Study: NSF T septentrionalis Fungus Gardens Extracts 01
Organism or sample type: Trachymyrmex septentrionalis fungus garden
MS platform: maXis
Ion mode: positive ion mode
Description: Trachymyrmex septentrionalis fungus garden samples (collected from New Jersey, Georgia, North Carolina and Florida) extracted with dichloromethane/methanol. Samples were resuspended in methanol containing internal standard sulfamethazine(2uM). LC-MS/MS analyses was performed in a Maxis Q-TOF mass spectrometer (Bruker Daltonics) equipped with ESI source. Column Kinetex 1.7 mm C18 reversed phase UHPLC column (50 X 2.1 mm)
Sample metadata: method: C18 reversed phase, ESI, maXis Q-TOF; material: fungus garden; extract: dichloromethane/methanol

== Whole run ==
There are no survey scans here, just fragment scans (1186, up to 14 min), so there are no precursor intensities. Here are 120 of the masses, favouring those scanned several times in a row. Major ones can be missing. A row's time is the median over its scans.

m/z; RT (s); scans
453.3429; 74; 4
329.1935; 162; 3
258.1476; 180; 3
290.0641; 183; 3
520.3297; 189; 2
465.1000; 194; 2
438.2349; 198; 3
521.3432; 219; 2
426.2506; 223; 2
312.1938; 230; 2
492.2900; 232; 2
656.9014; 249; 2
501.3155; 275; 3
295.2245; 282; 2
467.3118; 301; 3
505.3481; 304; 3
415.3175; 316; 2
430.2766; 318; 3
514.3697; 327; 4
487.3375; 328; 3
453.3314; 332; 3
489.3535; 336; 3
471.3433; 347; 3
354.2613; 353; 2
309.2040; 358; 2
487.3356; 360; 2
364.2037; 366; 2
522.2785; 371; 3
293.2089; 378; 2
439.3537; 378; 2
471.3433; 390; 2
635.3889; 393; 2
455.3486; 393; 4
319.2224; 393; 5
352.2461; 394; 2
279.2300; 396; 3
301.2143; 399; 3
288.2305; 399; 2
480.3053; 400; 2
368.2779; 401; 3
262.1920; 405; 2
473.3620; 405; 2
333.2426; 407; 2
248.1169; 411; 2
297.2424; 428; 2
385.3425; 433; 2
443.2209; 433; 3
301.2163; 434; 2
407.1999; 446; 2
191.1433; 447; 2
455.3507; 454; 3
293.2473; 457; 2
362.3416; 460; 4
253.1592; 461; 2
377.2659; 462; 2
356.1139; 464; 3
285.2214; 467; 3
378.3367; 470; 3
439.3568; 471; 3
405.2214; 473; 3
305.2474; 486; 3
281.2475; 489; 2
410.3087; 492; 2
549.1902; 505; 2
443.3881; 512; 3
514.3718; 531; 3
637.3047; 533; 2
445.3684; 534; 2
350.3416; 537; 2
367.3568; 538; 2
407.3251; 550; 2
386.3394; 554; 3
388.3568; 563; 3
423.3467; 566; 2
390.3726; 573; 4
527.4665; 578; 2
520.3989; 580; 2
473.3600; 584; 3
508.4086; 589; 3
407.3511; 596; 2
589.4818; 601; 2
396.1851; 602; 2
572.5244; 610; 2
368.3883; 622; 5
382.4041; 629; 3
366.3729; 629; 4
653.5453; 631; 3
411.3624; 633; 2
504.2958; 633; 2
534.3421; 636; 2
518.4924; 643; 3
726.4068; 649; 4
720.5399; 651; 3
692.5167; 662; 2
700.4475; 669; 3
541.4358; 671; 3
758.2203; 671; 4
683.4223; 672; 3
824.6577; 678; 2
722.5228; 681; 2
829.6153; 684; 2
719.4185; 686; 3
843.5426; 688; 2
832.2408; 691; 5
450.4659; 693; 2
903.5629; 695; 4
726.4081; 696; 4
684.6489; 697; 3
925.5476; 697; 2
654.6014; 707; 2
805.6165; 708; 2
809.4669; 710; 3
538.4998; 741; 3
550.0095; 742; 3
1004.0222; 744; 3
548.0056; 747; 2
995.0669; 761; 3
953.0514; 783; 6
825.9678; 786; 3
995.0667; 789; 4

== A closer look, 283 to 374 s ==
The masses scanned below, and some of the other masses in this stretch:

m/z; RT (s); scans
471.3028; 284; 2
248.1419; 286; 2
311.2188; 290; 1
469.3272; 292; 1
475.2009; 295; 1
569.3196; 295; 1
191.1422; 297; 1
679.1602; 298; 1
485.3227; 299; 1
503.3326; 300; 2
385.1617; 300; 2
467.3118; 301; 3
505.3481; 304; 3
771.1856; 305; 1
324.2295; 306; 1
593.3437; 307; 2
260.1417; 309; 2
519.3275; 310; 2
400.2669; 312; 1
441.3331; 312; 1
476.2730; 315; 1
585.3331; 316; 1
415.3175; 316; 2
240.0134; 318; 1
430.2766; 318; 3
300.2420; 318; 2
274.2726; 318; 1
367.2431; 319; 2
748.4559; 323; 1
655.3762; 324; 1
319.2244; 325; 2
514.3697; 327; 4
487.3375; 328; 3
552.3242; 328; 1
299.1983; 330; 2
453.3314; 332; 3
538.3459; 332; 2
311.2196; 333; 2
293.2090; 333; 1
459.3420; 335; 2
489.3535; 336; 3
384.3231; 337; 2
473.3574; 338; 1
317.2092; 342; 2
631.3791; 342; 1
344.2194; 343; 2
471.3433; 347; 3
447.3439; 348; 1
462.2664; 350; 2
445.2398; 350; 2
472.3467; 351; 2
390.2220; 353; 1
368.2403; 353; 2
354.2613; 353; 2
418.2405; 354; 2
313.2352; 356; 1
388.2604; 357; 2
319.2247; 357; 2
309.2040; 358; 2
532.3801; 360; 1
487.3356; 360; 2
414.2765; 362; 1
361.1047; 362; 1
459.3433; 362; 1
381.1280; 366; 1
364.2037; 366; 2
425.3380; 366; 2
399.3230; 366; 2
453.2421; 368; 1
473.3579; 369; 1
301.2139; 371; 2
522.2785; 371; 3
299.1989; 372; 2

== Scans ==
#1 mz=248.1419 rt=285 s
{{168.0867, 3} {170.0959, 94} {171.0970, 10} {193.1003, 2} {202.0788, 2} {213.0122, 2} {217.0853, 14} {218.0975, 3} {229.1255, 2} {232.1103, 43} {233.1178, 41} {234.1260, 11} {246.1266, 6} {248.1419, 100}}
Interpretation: Precursor loses C6H6 to 170.0959. Ion formula probably C18H18N+. This scan alone may not settle the call.

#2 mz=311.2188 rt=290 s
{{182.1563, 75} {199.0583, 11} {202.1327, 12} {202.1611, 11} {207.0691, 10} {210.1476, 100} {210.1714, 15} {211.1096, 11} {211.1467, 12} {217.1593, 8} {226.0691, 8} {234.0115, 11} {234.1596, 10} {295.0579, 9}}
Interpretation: Ion formula probably C21H28NO+. The selected precursor is its M+1 isotope peak.

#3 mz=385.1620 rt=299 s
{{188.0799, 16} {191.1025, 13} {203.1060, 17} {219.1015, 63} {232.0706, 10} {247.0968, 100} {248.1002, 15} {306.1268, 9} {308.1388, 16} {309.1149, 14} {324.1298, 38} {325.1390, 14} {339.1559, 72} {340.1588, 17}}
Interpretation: Ion formula C20H26NaO6+; adduct and structure open. Confidence 0.93.

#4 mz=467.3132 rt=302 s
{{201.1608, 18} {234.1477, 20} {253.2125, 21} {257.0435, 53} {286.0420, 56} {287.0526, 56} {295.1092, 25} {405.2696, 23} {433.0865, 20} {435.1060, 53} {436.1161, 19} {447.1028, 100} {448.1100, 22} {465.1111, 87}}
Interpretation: Ion formula probably C30H43O4+. This scan alone may not settle the call. Much of the strong signal is not assigned to this ion.

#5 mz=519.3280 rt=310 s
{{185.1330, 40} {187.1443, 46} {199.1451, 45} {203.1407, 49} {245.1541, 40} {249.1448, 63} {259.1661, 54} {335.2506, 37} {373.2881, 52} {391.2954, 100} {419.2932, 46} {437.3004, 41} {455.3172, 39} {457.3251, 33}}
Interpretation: Ion formula C30H47O7+; adduct and structure open. This scan alone may not settle the call. Much of the strong signal is not assigned to this ion.

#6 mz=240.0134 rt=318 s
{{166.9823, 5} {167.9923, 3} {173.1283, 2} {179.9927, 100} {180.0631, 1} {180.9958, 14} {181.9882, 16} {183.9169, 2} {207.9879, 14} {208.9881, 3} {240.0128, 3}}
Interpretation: Precursor loses CH4O to 207.9879, C2H4O2 to 179.9927. Formula candidates: C9H6NO7+ 0.76. The first would be C9H5NO7 as [M+H]+.

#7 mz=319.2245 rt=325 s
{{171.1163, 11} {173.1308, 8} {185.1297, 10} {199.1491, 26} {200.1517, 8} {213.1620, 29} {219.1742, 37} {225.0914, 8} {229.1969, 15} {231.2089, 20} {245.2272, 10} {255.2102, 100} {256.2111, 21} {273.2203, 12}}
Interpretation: Precursor loses CH2O2 to 273.2203. Ion formula probably C18H32NaO3+. This ion alone may not settle the call.

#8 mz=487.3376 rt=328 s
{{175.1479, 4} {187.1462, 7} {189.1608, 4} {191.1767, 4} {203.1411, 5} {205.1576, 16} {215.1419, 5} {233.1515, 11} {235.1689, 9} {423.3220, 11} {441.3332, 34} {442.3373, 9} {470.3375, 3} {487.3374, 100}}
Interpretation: Precursor loses CH2O2 to 441.3332, CH2O2 + H2O to 423.3220. Formula candidates: C28H48NaO5+ 0.16.

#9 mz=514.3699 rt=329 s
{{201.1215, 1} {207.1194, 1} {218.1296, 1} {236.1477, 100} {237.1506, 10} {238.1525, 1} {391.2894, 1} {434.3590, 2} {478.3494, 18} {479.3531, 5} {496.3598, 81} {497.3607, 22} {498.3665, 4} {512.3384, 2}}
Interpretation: Precursor loses H2O to 496.3598, 2 H2O to 478.3494.

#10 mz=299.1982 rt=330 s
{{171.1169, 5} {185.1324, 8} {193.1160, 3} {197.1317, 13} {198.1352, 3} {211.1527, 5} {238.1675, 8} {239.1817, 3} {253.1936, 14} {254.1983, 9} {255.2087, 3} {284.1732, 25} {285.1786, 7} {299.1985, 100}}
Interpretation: Precursor loses CO2 to 255.2087, CH2O2 to 253.1936. Ion formula probably C18H28NaO2+. Confidence 0.81.

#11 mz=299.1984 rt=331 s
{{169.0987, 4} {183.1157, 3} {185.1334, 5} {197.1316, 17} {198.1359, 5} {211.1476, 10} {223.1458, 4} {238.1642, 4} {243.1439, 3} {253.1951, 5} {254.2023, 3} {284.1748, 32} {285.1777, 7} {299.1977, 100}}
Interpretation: Ion formula probably C18H28NaO2+. This scan alone may not settle the call. Confidence 0.80.

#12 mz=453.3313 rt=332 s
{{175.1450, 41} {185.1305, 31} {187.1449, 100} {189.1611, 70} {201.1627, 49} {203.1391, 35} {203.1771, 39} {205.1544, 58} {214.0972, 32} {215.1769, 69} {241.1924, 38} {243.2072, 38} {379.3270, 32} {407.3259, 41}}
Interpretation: Precursor loses CH2O2 to 407.3259. Ion formula probably C25H45N2O5+.

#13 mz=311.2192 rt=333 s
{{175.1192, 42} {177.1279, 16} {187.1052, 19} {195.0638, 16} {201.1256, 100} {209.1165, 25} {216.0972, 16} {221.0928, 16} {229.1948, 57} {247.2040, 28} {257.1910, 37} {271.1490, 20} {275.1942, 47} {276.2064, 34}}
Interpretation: Precursor loses CH2O2 + H2O to 247.2040.

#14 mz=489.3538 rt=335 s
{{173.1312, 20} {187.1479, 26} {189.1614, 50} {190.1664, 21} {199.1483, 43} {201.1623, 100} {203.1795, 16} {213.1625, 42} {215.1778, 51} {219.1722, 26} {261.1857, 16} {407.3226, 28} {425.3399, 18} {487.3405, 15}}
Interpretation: Ion formula probably C28H50NaO5+. This scan alone may not settle the call. Confidence 0.73.

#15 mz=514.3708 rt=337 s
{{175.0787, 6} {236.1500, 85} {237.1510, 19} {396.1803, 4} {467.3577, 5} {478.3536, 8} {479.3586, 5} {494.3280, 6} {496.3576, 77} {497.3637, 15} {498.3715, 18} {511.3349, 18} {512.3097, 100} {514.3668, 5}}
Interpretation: Ion formula probably C28H52NO7+. This scan alone may not settle the call.

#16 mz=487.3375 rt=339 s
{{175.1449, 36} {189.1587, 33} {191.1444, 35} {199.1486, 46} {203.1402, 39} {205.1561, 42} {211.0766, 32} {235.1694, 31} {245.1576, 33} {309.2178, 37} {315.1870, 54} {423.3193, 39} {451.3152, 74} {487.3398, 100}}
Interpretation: Precursor loses 2 H2O to 451.3152.

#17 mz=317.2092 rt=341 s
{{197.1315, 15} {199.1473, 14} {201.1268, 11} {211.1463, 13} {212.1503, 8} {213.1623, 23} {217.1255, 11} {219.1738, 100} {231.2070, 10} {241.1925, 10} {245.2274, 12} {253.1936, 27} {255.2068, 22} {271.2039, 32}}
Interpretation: Precursor loses CH2O2 to 271.2039, CH2O2 + H2O to 253.1936. Ion formula probably C20H29O3+. This scan alone may not settle the call.

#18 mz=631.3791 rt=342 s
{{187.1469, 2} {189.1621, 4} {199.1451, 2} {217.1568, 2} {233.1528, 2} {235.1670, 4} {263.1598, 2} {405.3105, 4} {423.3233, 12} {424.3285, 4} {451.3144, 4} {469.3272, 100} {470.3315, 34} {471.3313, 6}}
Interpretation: Precursor loses C6H10O5 to 469.3272. Ion formula probably C34H56NaO9+. This scan alone may not settle the call. Confidence 0.79.

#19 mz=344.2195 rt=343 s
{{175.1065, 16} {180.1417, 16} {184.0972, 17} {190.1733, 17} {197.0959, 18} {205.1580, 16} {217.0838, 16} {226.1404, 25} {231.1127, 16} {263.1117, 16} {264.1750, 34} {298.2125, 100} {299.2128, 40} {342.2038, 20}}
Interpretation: Ion formula C19H31NNaO3+; adduct and structure open. This ion alone may not settle the call.

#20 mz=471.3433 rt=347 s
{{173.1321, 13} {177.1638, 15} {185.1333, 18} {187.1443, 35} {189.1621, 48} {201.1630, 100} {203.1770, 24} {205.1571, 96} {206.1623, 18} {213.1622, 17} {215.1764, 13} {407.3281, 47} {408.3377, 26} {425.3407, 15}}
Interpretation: Precursor loses CH2O2 + H2O to 407.3281. Ion formula probably C28H48NaO4+. This ion alone may not settle the call. Confidence 0.59.

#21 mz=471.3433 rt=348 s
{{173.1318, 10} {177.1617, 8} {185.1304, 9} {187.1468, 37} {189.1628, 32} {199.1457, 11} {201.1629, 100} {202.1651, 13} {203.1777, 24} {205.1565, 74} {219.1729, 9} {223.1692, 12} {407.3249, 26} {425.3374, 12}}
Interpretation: Precursor loses CH2O2 to 425.3374. C30H47O4+; most likely C30H46O4 as [M+H]+. No structure assigned.

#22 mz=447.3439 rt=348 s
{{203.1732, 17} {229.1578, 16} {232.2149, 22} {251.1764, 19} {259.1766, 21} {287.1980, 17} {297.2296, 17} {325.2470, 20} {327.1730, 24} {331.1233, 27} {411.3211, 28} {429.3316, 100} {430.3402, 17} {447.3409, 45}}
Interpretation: Formula candidates: C23H47N2O6+ 0.12.

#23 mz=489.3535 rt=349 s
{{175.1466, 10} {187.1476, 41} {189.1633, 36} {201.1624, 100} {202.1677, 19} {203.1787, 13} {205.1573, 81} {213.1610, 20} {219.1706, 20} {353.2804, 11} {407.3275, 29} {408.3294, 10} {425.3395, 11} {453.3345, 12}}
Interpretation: Ion formula probably C28H50NaO5+. This scan alone may not settle the call.

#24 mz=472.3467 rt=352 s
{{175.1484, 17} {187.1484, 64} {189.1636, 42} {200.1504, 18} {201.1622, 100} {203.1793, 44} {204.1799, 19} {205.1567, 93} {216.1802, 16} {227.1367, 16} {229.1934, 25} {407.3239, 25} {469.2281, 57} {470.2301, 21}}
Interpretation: Not annotated.

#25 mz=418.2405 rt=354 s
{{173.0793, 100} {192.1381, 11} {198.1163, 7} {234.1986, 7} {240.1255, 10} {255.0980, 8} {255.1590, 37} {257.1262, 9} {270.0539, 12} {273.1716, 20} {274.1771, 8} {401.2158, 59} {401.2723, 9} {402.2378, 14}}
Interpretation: Unassigned.

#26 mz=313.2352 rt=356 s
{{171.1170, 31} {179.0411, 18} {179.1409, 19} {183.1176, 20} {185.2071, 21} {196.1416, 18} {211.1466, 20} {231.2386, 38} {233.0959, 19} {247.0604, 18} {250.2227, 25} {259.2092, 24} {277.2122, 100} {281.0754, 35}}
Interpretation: Unknown.

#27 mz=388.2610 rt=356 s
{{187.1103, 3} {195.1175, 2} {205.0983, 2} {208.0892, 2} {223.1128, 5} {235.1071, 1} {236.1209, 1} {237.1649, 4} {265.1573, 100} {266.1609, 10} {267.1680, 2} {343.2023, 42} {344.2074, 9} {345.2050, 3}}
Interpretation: Precursor loses C2H7N to 343.2023. Ion formula probably C25H35NNaO+. This ion alone may not settle the call. Confidence 0.72.

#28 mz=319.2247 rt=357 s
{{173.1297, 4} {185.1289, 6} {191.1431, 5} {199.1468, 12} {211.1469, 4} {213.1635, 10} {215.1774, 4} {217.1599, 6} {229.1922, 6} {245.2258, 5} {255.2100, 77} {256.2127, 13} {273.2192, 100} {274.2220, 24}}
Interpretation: Precursor loses CH2O2 to 273.2192, CH2O2 + H2O to 255.2100. Ion formula C20H31O3+; adduct and structure open. This scan alone may not settle the call.

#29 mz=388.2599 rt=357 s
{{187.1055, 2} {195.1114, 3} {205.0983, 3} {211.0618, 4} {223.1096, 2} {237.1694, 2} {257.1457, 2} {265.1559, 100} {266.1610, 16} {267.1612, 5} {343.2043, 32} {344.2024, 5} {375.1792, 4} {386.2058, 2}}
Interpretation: Formula candidates: C20H39NO4P+ 0.19.

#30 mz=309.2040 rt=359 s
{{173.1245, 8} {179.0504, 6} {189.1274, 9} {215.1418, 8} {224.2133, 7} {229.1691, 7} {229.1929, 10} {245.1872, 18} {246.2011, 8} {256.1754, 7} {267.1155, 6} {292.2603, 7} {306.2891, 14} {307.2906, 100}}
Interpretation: Precursor loses CH2O2 + H2O to 245.1872. Ion formula probably C18H29O4+. This scan alone may not settle the call. Much of the strong signal is not assigned to this ion.

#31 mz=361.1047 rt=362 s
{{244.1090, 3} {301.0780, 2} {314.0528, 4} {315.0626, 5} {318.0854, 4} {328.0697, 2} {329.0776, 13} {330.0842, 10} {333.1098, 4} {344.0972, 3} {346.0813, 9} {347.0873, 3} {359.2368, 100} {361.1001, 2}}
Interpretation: Precursor loses CH4O to 329.0776. Ion formula probably C20H18NaO5+. Much of the strong signal is not assigned to this ion.

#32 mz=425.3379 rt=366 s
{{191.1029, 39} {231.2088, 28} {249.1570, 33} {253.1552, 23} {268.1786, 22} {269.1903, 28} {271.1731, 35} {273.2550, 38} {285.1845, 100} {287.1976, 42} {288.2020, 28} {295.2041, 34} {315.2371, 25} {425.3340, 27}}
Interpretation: Formula candidates: C24H45N2O4+ 0.11.

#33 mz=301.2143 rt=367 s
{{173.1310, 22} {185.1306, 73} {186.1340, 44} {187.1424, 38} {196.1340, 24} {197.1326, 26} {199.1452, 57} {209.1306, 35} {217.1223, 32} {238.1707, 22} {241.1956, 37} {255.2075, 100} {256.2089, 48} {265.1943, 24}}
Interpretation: Precursor loses 2 H2O to 265.1943. Ion formula probably C20H29O2+. This scan alone may not settle the call. Much of the strong signal is not assigned to this ion.

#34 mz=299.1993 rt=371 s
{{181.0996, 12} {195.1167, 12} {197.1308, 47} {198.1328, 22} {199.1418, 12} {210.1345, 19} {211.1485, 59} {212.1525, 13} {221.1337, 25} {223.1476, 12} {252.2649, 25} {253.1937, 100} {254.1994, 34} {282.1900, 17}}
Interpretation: Precursor loses CH2O2 to 253.1937. Ion formula probably C20H27O2+.

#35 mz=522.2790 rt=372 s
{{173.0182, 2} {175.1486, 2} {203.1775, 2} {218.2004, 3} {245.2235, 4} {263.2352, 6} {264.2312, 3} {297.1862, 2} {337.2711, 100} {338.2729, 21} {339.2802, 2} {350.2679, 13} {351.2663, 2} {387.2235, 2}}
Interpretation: Ion formula C24H45NO9P+; adduct and structure open.

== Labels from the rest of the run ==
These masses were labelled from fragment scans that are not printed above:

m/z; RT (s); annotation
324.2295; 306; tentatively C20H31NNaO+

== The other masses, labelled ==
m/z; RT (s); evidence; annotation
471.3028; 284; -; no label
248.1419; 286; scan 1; tentatively C18H18N+
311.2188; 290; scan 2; perhaps an isotope peak of C21H28NO+
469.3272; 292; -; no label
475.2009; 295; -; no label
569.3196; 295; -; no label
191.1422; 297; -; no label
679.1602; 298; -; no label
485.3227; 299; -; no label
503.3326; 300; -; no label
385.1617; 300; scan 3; C20H26NaO6+
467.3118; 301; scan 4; tentatively C30H43O4+ (the spectrum may be mixed)
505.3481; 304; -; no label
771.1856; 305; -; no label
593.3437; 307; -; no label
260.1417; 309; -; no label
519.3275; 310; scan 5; probably C30H47O7+ (the spectrum may be mixed)
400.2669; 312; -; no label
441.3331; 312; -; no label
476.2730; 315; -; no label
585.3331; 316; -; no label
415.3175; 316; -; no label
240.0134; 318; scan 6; no label
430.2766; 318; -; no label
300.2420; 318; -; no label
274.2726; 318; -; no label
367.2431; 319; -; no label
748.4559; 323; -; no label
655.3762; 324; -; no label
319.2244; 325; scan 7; tentatively C18H32NaO3+
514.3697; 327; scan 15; tentatively C28H52NO7+
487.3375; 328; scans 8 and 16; no label
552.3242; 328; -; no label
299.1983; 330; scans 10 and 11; tentatively C18H28NaO2+
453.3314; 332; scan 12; tentatively C25H45N2O5+
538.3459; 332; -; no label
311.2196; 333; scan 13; no label
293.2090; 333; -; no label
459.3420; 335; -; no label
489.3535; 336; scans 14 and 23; tentatively C28H50NaO5+
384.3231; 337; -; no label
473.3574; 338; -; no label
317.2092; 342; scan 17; tentatively C20H29O3+
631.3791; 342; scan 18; tentatively C34H56NaO9+
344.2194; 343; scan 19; probably C19H31NNaO3+
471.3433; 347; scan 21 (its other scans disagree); probably C30H46O4 [M+H]+
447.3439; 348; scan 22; no label
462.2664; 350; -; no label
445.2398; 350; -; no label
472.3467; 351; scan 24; no label
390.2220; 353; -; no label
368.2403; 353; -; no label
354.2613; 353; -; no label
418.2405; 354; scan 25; no label
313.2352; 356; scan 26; no label
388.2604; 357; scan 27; tentatively C25H35NNaO+
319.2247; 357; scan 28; probably C20H31O3+
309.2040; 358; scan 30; tentatively C18H29O4+ (the spectrum may be mixed)
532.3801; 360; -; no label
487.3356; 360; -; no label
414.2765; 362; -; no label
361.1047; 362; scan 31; tentatively C20H18NaO5+ (the spectrum may be mixed)
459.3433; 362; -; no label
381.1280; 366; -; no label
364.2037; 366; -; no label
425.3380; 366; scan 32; no label
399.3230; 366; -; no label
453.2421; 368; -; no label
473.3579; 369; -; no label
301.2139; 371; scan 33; tentatively C20H29O2+ (the spectrum may be mixed)
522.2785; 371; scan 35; probably C24H45NO9P+
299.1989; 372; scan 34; tentatively C20H27O2+